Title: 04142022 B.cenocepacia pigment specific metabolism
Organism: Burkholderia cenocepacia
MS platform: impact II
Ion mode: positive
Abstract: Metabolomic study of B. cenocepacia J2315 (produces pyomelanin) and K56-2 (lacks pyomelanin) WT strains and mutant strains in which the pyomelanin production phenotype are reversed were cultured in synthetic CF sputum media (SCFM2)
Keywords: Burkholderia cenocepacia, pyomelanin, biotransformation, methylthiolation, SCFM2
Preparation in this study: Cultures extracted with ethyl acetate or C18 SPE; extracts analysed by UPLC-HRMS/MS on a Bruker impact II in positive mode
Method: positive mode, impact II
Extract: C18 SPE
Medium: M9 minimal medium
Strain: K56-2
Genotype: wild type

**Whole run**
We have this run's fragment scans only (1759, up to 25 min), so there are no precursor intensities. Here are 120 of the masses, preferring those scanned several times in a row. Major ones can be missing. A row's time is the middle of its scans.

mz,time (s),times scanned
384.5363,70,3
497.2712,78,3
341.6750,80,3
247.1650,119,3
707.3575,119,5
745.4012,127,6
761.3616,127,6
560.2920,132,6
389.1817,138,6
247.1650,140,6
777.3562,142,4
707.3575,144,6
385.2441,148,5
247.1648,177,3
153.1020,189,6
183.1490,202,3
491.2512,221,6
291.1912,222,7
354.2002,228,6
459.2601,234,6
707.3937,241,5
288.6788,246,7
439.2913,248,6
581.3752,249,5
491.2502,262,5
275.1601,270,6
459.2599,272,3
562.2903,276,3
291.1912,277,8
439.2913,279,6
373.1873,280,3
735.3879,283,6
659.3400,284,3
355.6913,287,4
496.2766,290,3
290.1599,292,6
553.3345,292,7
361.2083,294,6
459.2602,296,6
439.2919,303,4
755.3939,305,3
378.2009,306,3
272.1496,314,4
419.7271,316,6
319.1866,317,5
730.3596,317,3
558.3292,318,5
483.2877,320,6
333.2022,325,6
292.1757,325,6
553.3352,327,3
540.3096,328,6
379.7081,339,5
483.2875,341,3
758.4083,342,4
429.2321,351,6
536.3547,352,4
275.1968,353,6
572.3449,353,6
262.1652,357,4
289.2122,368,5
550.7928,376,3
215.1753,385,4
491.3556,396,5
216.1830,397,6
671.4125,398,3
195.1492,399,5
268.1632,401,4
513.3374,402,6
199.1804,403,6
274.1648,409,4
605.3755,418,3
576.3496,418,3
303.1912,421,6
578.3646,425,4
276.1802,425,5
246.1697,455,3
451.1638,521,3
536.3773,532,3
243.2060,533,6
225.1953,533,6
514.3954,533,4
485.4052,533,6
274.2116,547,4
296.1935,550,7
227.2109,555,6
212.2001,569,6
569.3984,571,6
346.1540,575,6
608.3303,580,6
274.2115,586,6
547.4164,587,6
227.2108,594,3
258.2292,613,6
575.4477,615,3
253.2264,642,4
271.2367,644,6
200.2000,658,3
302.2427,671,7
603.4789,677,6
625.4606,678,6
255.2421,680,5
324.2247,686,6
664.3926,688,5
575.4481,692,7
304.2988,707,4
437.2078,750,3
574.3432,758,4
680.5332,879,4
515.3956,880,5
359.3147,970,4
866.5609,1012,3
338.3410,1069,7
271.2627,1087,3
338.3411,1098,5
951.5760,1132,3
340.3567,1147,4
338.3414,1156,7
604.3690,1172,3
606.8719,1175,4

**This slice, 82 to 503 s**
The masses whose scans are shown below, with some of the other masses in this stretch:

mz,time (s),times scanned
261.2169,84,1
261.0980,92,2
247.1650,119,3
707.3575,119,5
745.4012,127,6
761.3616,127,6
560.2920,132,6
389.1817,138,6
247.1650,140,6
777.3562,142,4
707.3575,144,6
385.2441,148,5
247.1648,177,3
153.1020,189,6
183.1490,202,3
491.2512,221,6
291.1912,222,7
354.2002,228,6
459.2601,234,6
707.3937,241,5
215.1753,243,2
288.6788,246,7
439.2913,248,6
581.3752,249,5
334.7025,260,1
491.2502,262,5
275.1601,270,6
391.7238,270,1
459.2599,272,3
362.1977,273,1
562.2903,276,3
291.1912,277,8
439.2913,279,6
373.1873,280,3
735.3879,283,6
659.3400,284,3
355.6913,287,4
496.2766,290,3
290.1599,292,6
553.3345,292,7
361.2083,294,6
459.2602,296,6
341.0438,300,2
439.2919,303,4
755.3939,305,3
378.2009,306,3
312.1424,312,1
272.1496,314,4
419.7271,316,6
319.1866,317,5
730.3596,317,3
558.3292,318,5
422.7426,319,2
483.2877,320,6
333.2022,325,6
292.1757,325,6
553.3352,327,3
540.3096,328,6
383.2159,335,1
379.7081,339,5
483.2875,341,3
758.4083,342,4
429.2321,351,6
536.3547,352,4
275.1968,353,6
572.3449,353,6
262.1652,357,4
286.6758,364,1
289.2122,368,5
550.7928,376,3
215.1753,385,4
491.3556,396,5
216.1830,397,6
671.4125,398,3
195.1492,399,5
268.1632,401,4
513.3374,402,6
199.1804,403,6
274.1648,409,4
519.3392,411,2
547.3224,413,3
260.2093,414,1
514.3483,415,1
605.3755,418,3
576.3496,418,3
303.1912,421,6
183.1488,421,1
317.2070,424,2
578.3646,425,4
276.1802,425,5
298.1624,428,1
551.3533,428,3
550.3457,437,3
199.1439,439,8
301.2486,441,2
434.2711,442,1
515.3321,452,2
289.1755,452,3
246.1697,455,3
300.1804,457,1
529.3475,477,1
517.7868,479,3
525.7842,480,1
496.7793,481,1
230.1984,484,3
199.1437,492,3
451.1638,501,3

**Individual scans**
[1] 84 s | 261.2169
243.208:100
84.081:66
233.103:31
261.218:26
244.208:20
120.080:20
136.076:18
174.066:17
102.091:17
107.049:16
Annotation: Likely formula C13H28N2O3 ([M+H]+, ion C13H29N2O3+). Estimated probability 0.71.
Assigned peaks: 84.081 = C5H10N+ loss of C8H19NO3 | 102.091 = C5H12NO+ loss of C8H17NO2 | 107.049 = C7H7O+ | 120.080 = C8H10N+ | 136.076 = C8H10NO+ | 243.208 = C13H27N2O2+ loss of H2O | 261.218 = C13H29N2O3+ (precursor)

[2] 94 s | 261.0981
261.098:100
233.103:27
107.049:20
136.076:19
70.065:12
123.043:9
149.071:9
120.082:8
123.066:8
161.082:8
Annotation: Likely formula C12H12N4O3 ([M+H]+, ion C12H13N4O3+). Estimated probability 0.84.
Assigned peaks: 70.065 = C4H8N+ loss of C8H5N3O3 | 107.049 = C7H7O+ loss of C5H6N4O2 | 123.043 = C5H5N3O+• | 123.066 = C5H7N4+ loss of C7H6O3 | 136.076 = C8H10NO+ loss of C4H3N3O2 | 149.071 = C8H9N2O+ loss of C4H4N2O2 | 161.082 = C8H9N4+ loss of C4H4O3 | 233.103 = C11H13N4O2+ loss of CO | 261.098 = C12H13N4O3+ (precursor)

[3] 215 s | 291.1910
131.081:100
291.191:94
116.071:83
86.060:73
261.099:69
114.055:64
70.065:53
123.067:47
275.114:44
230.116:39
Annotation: Likely formula C13H26N2O5 ([M+H]+, ion C13H27N2O5+). Estimated probability 0.73.
Assigned peaks: 70.065 = C4H8N+ | 86.060 = C4H8NO+ | 114.055 = C5H8NO2+ loss of C8H19NO3 | 116.071 = C5H10NO2+ loss of C8H17NO3 | 131.081 = C5H11N2O2+ loss of C8H16O3 | 291.191 = C13H27N2O5+ (precursor)

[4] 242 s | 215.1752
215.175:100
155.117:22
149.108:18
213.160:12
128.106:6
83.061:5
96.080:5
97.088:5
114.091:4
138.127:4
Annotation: Likely formula C11H22N2O2 ([M+H]+, ion C11H23N2O2+). Estimated probability 0.73.
Assigned peaks: 83.061 = C4H7N2+ loss of C7H16O2 | 96.080 = C6H10N+ loss of C5H13NO2 | 114.091 = C6H12NO+ loss of C5H11NO | 138.127 = C9H16N+ loss of C2H7NO2 | 149.108 = C9H13N2+ | 155.117 = C8H15N2O+ loss of C3H8O | 215.175 = C11H23N2O2+ (precursor)

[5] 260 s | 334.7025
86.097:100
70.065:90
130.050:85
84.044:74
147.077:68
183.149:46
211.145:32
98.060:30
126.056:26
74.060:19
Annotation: Fragments with one fitting formula: 130.050 C5H8NO3+, 126.056 C6H8NO2+, 98.060 C5H8NO+, 86.097 C5H12N+, 84.044 C4H6NO+, 74.060 C3H8NO+, 70.065 C4H8N+. No confident formula. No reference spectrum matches.

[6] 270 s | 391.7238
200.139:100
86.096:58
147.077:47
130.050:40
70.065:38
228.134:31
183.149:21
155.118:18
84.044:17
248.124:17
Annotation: Fragments with one fitting formula: 130.050 C5H8NO3+, 86.096 C5H12N+, 84.044 C4H6NO+, 70.065 C4H8N+. No confident formula. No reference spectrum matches.

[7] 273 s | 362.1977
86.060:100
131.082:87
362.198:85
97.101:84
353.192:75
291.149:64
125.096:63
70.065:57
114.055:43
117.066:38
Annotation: Fragments with one fitting formula: 125.096 C8H13O+, 114.055 C5H8NO2+, 97.101 C7H13+, 86.060 C4H8NO+, 70.065 C4H8N+. No confident formula. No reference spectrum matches.

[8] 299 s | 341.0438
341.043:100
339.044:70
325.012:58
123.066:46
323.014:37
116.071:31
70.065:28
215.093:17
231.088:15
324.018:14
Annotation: Fragments with one fitting formula: 116.071 C5H10NO2+, 70.065 C4H8N+. No confident formula. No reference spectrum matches.

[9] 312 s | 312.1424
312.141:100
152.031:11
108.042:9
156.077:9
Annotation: Likely formula C13H23NO6 ([M+Na]+, ion C13H23NNaO6+). Estimated probability 0.85. Likely class: Carboxylic acids and derivatives. Another ion of the same compound would help confirm this.
Assigned peaks: 108.042 = C4H7NNaO+ | 152.031 = C5H7NNaO3+ loss of C8H16O3 | 312.141 = C13H23NNaO6+ (precursor)

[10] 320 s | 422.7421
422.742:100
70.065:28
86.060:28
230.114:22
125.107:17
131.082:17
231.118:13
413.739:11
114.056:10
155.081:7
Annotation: Fragments with one fitting formula: 125.107 C7H13N2+, 114.056 C5H8NO2+, 86.060 C4H8NO+, 70.065 C4H8N+. No confident formula. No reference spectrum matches.

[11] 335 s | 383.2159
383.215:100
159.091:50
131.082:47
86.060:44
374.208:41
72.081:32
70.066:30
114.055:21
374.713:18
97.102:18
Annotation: Fragments with one fitting formula: 159.091 C10H11N2+, 114.055 C5H8NO2+, 97.102 C7H13+, 86.060 C4H8NO+, 72.081 C4H10N+, 70.066 C4H8N+. Tentative formulas, best first: C19H31N2O6+ 0.08. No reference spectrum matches.

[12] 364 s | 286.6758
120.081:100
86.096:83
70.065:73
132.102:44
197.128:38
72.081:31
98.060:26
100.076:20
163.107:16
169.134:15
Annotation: Fragments with one fitting formula: 86.096 C5H12N+, 72.081 C4H10N+, 70.065 C4H8N+. No confident formula. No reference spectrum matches.

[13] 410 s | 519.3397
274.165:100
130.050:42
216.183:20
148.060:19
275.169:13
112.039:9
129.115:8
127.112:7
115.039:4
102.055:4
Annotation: Fragments with one fitting formula: 130.050 C5H8NO3+, 127.112 C8H15O+, 112.039 C5H6NO2+. No confident formula. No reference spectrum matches.

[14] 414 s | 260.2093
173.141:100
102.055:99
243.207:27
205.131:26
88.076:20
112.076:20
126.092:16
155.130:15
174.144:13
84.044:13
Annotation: No confident formula. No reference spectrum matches.

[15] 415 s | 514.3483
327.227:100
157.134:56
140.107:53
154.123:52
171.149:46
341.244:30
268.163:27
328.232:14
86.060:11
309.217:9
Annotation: Best ion formula, uncertain: C26H48N3O7+. Estimated probability 0.82.
Assigned peaks: 86.060 = C4H8NO+ | 140.107 = C8H14NO+ | 154.123 = C9H16NO+ | 157.134 = C8H17N2O+ | 171.149 = C9H19N2O+ | 309.217 = C17H29N2O3+ | 327.227 = C17H31N2O4+ loss of C9H17NO3 | 341.244 = C18H33N2O4+ loss of C8H15NO3

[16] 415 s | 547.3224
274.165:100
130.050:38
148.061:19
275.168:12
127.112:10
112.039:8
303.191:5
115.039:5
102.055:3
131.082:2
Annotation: Best ion formula, uncertain: C26H47N2O10+. Estimated probability 0.83.
Assigned peaks: 112.039 = C5H6NO2+ | 115.039 = C5H7O3+ | 127.112 = C8H15O+ | 130.050 = C5H8NO3+ | 148.061 = C5H10NO4+ | 274.165 = C13H24NO5+ | 303.191 = C14H27N2O5+

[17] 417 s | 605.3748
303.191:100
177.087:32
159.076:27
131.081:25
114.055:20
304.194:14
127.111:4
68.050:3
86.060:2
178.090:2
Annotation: Best ion formula, uncertain: C28H53N4O10+. Estimated probability 0.73. Likely class: Carboxylic acids and derivatives.
Assigned peaks: 114.055 = C5H8NO2+ | 127.111 = C8H15O+ | 131.081 = C5H11N2O2+ | 159.076 = C6H11N2O3+ | 177.087 = C6H13N2O4+ | 303.191 = C14H27N2O5+

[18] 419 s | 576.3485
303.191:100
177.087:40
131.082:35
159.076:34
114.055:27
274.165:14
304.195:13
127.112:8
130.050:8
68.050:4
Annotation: Fragments with one fitting formula: 130.050 C5H8NO3+, 114.055 C5H8NO2+. No confident formula. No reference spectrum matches.

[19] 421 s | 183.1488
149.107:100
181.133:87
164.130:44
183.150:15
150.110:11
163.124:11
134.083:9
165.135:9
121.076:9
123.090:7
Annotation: Best ion formula, uncertain: C10H19N2O+. Estimated probability 0.90.
Assigned peaks: 121.076 = C7H9N2+ | 149.107 = C9H13N2+ | 164.130 = C10H16N2+• | 183.150 = C10H19N2O+ (precursor)

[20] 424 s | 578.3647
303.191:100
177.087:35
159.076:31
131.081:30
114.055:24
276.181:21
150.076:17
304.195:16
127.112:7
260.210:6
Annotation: Fragments with one fitting formula: 127.112 C8H15O+, 114.055 C5H8NO2+. No confident formula. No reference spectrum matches.

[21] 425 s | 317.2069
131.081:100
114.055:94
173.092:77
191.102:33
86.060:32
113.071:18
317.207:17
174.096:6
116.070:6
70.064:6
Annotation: Likely formula C15H28N2O5 ([M+H]+, ion C15H29N2O5+). Estimated probability 0.86. Likely class: Carboxylic acids and derivatives.
Possible structures for C15H28N2O5 [M+H]+ (probability): 0.12 CCCCCCCC(=O)N(O)CCCC(NC(C)=O)C(=O)O (in silico) | 0.88 other
Assigned peaks: 70.064 = C4H8N+ | 86.060 = C4H8NO+ | 113.071 = C5H9N2O+ | 114.055 = C5H8NO2+ | 116.070 = C5H10NO2+ | 131.081 = C5H11N2O2+ loss of C10H18O3 | 173.092 = C7H13N2O3+ loss of C8H16O2 | 191.102 = C7H15N2O4+ loss of C8H14O | 317.207 = C15H29N2O5+ (precursor)

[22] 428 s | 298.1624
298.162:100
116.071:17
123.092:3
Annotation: Best ion formula, uncertain: C13H25NNaO5+. Another ion of the same compound would help confirm this. Estimated probability 0.81.
Assigned peaks: 116.071 = C5H10NO2+ loss of C8H15NaO3 | 298.162 = C13H25NNaO5+ (precursor)

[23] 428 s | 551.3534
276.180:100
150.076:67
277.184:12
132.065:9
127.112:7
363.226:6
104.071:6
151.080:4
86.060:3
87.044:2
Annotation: Possibly a dimer of the ion at 276.180. Fragments with one fitting formula: 132.065 C5H10NO3+, 127.112 C8H15O+, 104.071 C4H10NO2+. Tentative formulas, best first: C26H51N2O10+ 0.15. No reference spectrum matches.

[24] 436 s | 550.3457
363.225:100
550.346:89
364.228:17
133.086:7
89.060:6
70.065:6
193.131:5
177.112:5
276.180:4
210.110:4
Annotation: Best ion formula, uncertain: C27H49N3NaO7+. Estimated probability 0.67.
Assigned peaks: 70.065 = C4H8N+ | 193.131 = C9H18N2NaO+ | 276.180 = C13H26NO5+ | 550.346 = C27H49N3NaO7+ (precursor)

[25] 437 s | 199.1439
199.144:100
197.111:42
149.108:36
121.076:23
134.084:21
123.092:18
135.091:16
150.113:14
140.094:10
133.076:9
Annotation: Best ion formula, uncertain: C10H19N2O2+. This scan alone may not settle the call. Estimated probability 0.75.
Assigned peaks: 121.076 = C7H9N2+ | 123.092 = C7H11N2+ loss of C3H8O2 | 133.076 = C8H9N2+ | 134.084 = C8H10N2+• | 135.091 = C8H11N2+ | 149.108 = C9H13N2+ | 199.144 = C10H19N2O2+ (precursor)

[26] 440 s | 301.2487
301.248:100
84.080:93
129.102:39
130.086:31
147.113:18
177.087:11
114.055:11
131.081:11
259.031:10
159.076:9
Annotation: [M+H]+ of C16H32N2O3; best candidate, uncertain: Lys-C10:0, CCCCCCCCCC(=O)NC(CCCCN)C(=O)O. Estimated probability 0.63.
Possible structures for C16H32N2O3 [M+H]+ (probability): 0.63 Lys-C10:0, CCCCCCCCCC(=O)NC(CCCCN)C(=O)O | 0.37 other
Assigned peaks: 84.080 = C5H10N+ | 114.055 = C5H8NO2+ loss of C11H25NO | 129.102 = C6H13N2O+ loss of C10H20O2 | 130.086 = C6H12NO2+ loss of C10H21NO | 131.081 = C5H11N2O2+ loss of C11H22O | 147.113 = C6H15N2O2+ loss of C10H18O | 159.076 = C6H11N2O3+ loss of C10H22 | 301.248 = C16H33N2O3+ (precursor)

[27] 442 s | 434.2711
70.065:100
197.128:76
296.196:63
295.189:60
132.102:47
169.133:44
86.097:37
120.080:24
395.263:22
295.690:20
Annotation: Fragments with one fitting formula: 120.080 C8H10N+, 86.097 C5H12N+, 70.065 C4H8N+. No confident formula. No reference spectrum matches.

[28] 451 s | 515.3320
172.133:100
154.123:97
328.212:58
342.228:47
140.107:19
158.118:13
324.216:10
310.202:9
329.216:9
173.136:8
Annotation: Likely formula C26H46N2O8 ([M+H]+, ion C26H47N2O8+). Estimated probability 0.87.
Assigned peaks: 140.107 = C8H14NO+ | 154.123 = C9H16NO+ | 158.118 = C8H16NO2+ | 172.133 = C9H18NO2+ | 310.202 = C17H28NO4+ | 324.216 = C18H30NO4+ loss of C8H17NO4 | 328.212 = C17H30NO5+ loss of C9H17NO3 | 342.228 = C18H32NO5+ loss of C8H15NO3

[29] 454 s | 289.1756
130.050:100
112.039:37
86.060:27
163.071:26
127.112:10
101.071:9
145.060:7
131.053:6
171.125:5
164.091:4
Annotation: Likely formula C13H24N2O5 ([M+H]+, ion C13H25N2O5+). Estimated probability 0.86.
Assigned peaks: 86.060 = C4H8NO+ | 101.071 = C4H9N2O+ loss of C9H16O4 | 112.039 = C5H6NO2+ loss of C8H19NO3 | 127.112 = C8H15O+ loss of C5H10N2O4 | 130.050 = C5H8NO3+ loss of C8H17NO2 | 145.060 = C5H9N2O3+ loss of C8H16O2 | 163.071 = C5H11N2O4+ loss of C8H14O | 164.091 = C6H14NO4+ loss of C7H11NO

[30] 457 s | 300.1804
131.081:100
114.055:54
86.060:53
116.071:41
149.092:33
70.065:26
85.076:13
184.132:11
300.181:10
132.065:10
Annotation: Best ion formula, uncertain: C15H26NO5+. Estimated probability 0.60.
Assigned peaks: 70.065 = C4H8N+ | 86.060 = C4H8NO+ | 114.055 = C5H8NO2+ loss of C10H18O3 | 116.071 = C5H10NO2+ loss of C10H16O3 | 132.065 = C5H10NO3+ loss of C10H16O2 | 184.132 = C10H18NO2+ loss of C5H8O3 | 300.181 = C15H26NO5+ (precursor)

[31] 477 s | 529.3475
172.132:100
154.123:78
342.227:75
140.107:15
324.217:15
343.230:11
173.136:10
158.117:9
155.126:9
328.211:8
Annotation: Best ion formula, uncertain: C27H49N2O8+. Estimated probability 0.51.
Assigned peaks: 140.107 = C8H14NO+ | 154.123 = C9H16NO+ | 158.117 = C8H16NO2+ | 172.132 = C9H18NO2+ | 324.217 = C18H30NO4+ | 328.211 = C17H30NO5+ | 342.227 = C18H32NO5+ loss of C9H17NO3

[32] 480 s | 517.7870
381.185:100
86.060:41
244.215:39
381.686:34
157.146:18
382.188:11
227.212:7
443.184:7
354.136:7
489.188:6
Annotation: Fragments with one fitting formula: 86.060 C4H8NO+. No confident formula. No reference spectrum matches.

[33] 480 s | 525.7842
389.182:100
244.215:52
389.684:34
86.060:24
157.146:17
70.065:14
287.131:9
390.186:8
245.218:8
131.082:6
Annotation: Fragments with one fitting formula: 86.060 C4H8NO+, 70.065 C4H8N+. No confident formula. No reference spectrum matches.

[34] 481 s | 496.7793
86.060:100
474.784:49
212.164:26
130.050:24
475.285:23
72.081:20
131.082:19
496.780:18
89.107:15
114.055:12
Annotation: Fragments with one fitting formula: 130.050 C5H8NO3+, 114.055 C5H8NO2+, 89.107 C4H13N2+, 86.060 C4H8NO+, 72.081 C4H10N+. No confident formula. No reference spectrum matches.

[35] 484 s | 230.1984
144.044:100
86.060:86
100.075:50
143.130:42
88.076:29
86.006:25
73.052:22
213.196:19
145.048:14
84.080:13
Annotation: No confident formula. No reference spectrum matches.

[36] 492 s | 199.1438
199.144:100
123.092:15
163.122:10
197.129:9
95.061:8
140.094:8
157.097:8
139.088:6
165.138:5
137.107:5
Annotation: Best ion formula, uncertain: C10H19N2O2+. Estimated probability 0.76.
Assigned peaks: 95.061 = C5H7N2+ loss of C5H12O2 | 123.092 = C7H11N2+ loss of C3H8O2 | 137.107 = C8H13N2+ loss of C2H6O2 | 157.097 = C7H13N2O2+ loss of C3H6 | 163.122 = C10H15N2+ loss of 2 H2O | 199.144 = C10H19N2O2+ (precursor)

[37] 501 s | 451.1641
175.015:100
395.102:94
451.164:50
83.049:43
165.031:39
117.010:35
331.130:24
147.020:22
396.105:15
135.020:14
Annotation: Best ion formula, uncertain: C19H33O8P2+. Estimated probability 0.61.
Assigned peaks: 83.049 = C5H7O+ | 135.020 = C4H8O3P+ | 147.020 = C5H8O3P+ | 165.031 = C5H10O4P+ | 175.015 = C6H8O4P+ | 395.102 = C15H25O8P2+ loss of C4H8 | 451.164 = C19H33O8P2+ (precursor)

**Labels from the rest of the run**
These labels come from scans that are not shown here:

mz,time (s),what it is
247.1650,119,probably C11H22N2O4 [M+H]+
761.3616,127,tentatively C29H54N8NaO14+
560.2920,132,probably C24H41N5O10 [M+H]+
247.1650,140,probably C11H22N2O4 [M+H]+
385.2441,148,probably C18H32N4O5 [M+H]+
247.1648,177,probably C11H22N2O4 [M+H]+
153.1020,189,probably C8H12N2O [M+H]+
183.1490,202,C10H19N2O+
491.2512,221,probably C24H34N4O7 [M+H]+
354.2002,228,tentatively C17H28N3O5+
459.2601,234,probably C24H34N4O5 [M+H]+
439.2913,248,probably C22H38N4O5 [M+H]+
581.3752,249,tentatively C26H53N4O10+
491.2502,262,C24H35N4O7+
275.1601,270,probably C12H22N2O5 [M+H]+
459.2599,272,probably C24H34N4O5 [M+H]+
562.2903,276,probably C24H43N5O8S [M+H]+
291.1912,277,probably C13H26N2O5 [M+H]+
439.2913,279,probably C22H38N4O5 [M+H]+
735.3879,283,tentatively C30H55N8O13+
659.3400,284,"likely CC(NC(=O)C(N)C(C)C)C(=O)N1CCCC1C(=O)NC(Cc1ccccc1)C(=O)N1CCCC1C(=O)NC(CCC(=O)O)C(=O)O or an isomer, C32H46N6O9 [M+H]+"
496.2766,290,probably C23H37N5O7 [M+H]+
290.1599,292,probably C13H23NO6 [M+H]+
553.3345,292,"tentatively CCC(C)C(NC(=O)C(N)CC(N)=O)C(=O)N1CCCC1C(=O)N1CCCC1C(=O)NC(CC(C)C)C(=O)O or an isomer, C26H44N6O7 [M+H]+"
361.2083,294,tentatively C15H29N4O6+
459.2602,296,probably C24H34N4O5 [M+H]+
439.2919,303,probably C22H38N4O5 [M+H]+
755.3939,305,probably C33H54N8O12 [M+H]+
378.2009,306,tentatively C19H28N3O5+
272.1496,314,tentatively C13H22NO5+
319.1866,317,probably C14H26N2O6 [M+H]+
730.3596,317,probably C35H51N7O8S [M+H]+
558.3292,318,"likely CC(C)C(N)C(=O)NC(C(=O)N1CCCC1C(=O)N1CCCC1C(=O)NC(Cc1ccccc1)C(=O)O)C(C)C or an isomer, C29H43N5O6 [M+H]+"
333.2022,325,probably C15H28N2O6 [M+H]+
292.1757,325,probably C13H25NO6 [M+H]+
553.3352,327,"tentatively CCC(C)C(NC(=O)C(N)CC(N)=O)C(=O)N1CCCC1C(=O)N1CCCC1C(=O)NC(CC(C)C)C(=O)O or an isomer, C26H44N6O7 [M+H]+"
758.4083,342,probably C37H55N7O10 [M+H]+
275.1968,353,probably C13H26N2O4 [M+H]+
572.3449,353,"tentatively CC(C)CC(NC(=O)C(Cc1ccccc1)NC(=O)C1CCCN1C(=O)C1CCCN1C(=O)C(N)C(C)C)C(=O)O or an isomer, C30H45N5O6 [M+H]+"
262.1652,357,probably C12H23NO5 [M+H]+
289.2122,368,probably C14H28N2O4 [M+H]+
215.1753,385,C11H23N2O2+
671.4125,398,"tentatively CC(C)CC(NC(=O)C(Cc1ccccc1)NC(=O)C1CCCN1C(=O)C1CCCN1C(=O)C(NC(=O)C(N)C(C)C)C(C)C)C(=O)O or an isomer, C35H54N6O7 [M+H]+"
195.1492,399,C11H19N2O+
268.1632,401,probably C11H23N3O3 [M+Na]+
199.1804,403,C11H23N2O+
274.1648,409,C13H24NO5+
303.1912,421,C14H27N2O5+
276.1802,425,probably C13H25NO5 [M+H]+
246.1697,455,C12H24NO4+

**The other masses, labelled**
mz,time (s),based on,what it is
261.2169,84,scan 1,probably C13H28N2O3 [M+H]+
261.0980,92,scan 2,probably C12H12N4O3 [M+H]+
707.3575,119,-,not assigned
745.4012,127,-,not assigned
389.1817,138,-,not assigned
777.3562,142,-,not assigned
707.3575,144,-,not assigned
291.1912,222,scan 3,probably C13H26N2O5 [M+H]+
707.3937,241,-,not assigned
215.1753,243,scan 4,probably C11H22N2O2 [M+H]+
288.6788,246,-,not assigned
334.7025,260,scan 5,not assigned
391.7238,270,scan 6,not assigned
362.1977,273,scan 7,not assigned
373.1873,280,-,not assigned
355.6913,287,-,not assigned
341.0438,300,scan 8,not assigned
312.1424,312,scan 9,probably C13H23NO6 [M+Na]+
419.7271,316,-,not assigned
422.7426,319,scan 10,not assigned
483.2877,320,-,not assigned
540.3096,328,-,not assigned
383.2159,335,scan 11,not assigned
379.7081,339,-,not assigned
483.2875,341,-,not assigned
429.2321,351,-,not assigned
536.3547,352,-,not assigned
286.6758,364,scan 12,not assigned
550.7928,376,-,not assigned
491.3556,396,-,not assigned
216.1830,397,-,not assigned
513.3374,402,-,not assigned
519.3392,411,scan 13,not assigned
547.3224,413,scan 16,tentatively C26H47N2O10+
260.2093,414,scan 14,not assigned
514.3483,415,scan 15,tentatively C26H48N3O7+
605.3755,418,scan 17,tentatively C28H53N4O10+
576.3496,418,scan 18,not assigned
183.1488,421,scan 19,tentatively C10H19N2O+
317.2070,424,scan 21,probably C15H28N2O5 [M+H]+
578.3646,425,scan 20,not assigned
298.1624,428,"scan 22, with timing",probably [M+Na]+ of the molecule that gives 276.1802 (C13H25NO5)
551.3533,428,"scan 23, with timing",probably [2M+H]+ of the molecule that gives 276.1802 (C13H25NO5)
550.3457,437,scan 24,tentatively C27H49N3NaO7+
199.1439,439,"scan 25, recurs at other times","tentatively C10H19N2O2+ (perhaps background, or a peak's tail)"
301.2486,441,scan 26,"tentatively Lys-C10:0, C16H32N2O3 [M+H]+"
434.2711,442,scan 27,not assigned
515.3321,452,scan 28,probably C26H46N2O8 [M+H]+
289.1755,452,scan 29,probably C13H24N2O5 [M+H]+
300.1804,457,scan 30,tentatively C15H26NO5+
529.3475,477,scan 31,tentatively C27H49N2O8+
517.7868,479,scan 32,not assigned
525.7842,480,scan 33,not assigned
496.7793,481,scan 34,not assigned
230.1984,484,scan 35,not assigned
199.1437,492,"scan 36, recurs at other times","tentatively C10H19N2O2+ (perhaps background, or a peak's tail)"
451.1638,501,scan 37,tentatively C19H33O8P2+

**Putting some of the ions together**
- At 425 s, 3 masses probably come from one molecule, C13H25NO5: 276.1802 [M+H]+, 298.1624 [M+Na]+ and 551.3533 [2M+H]+.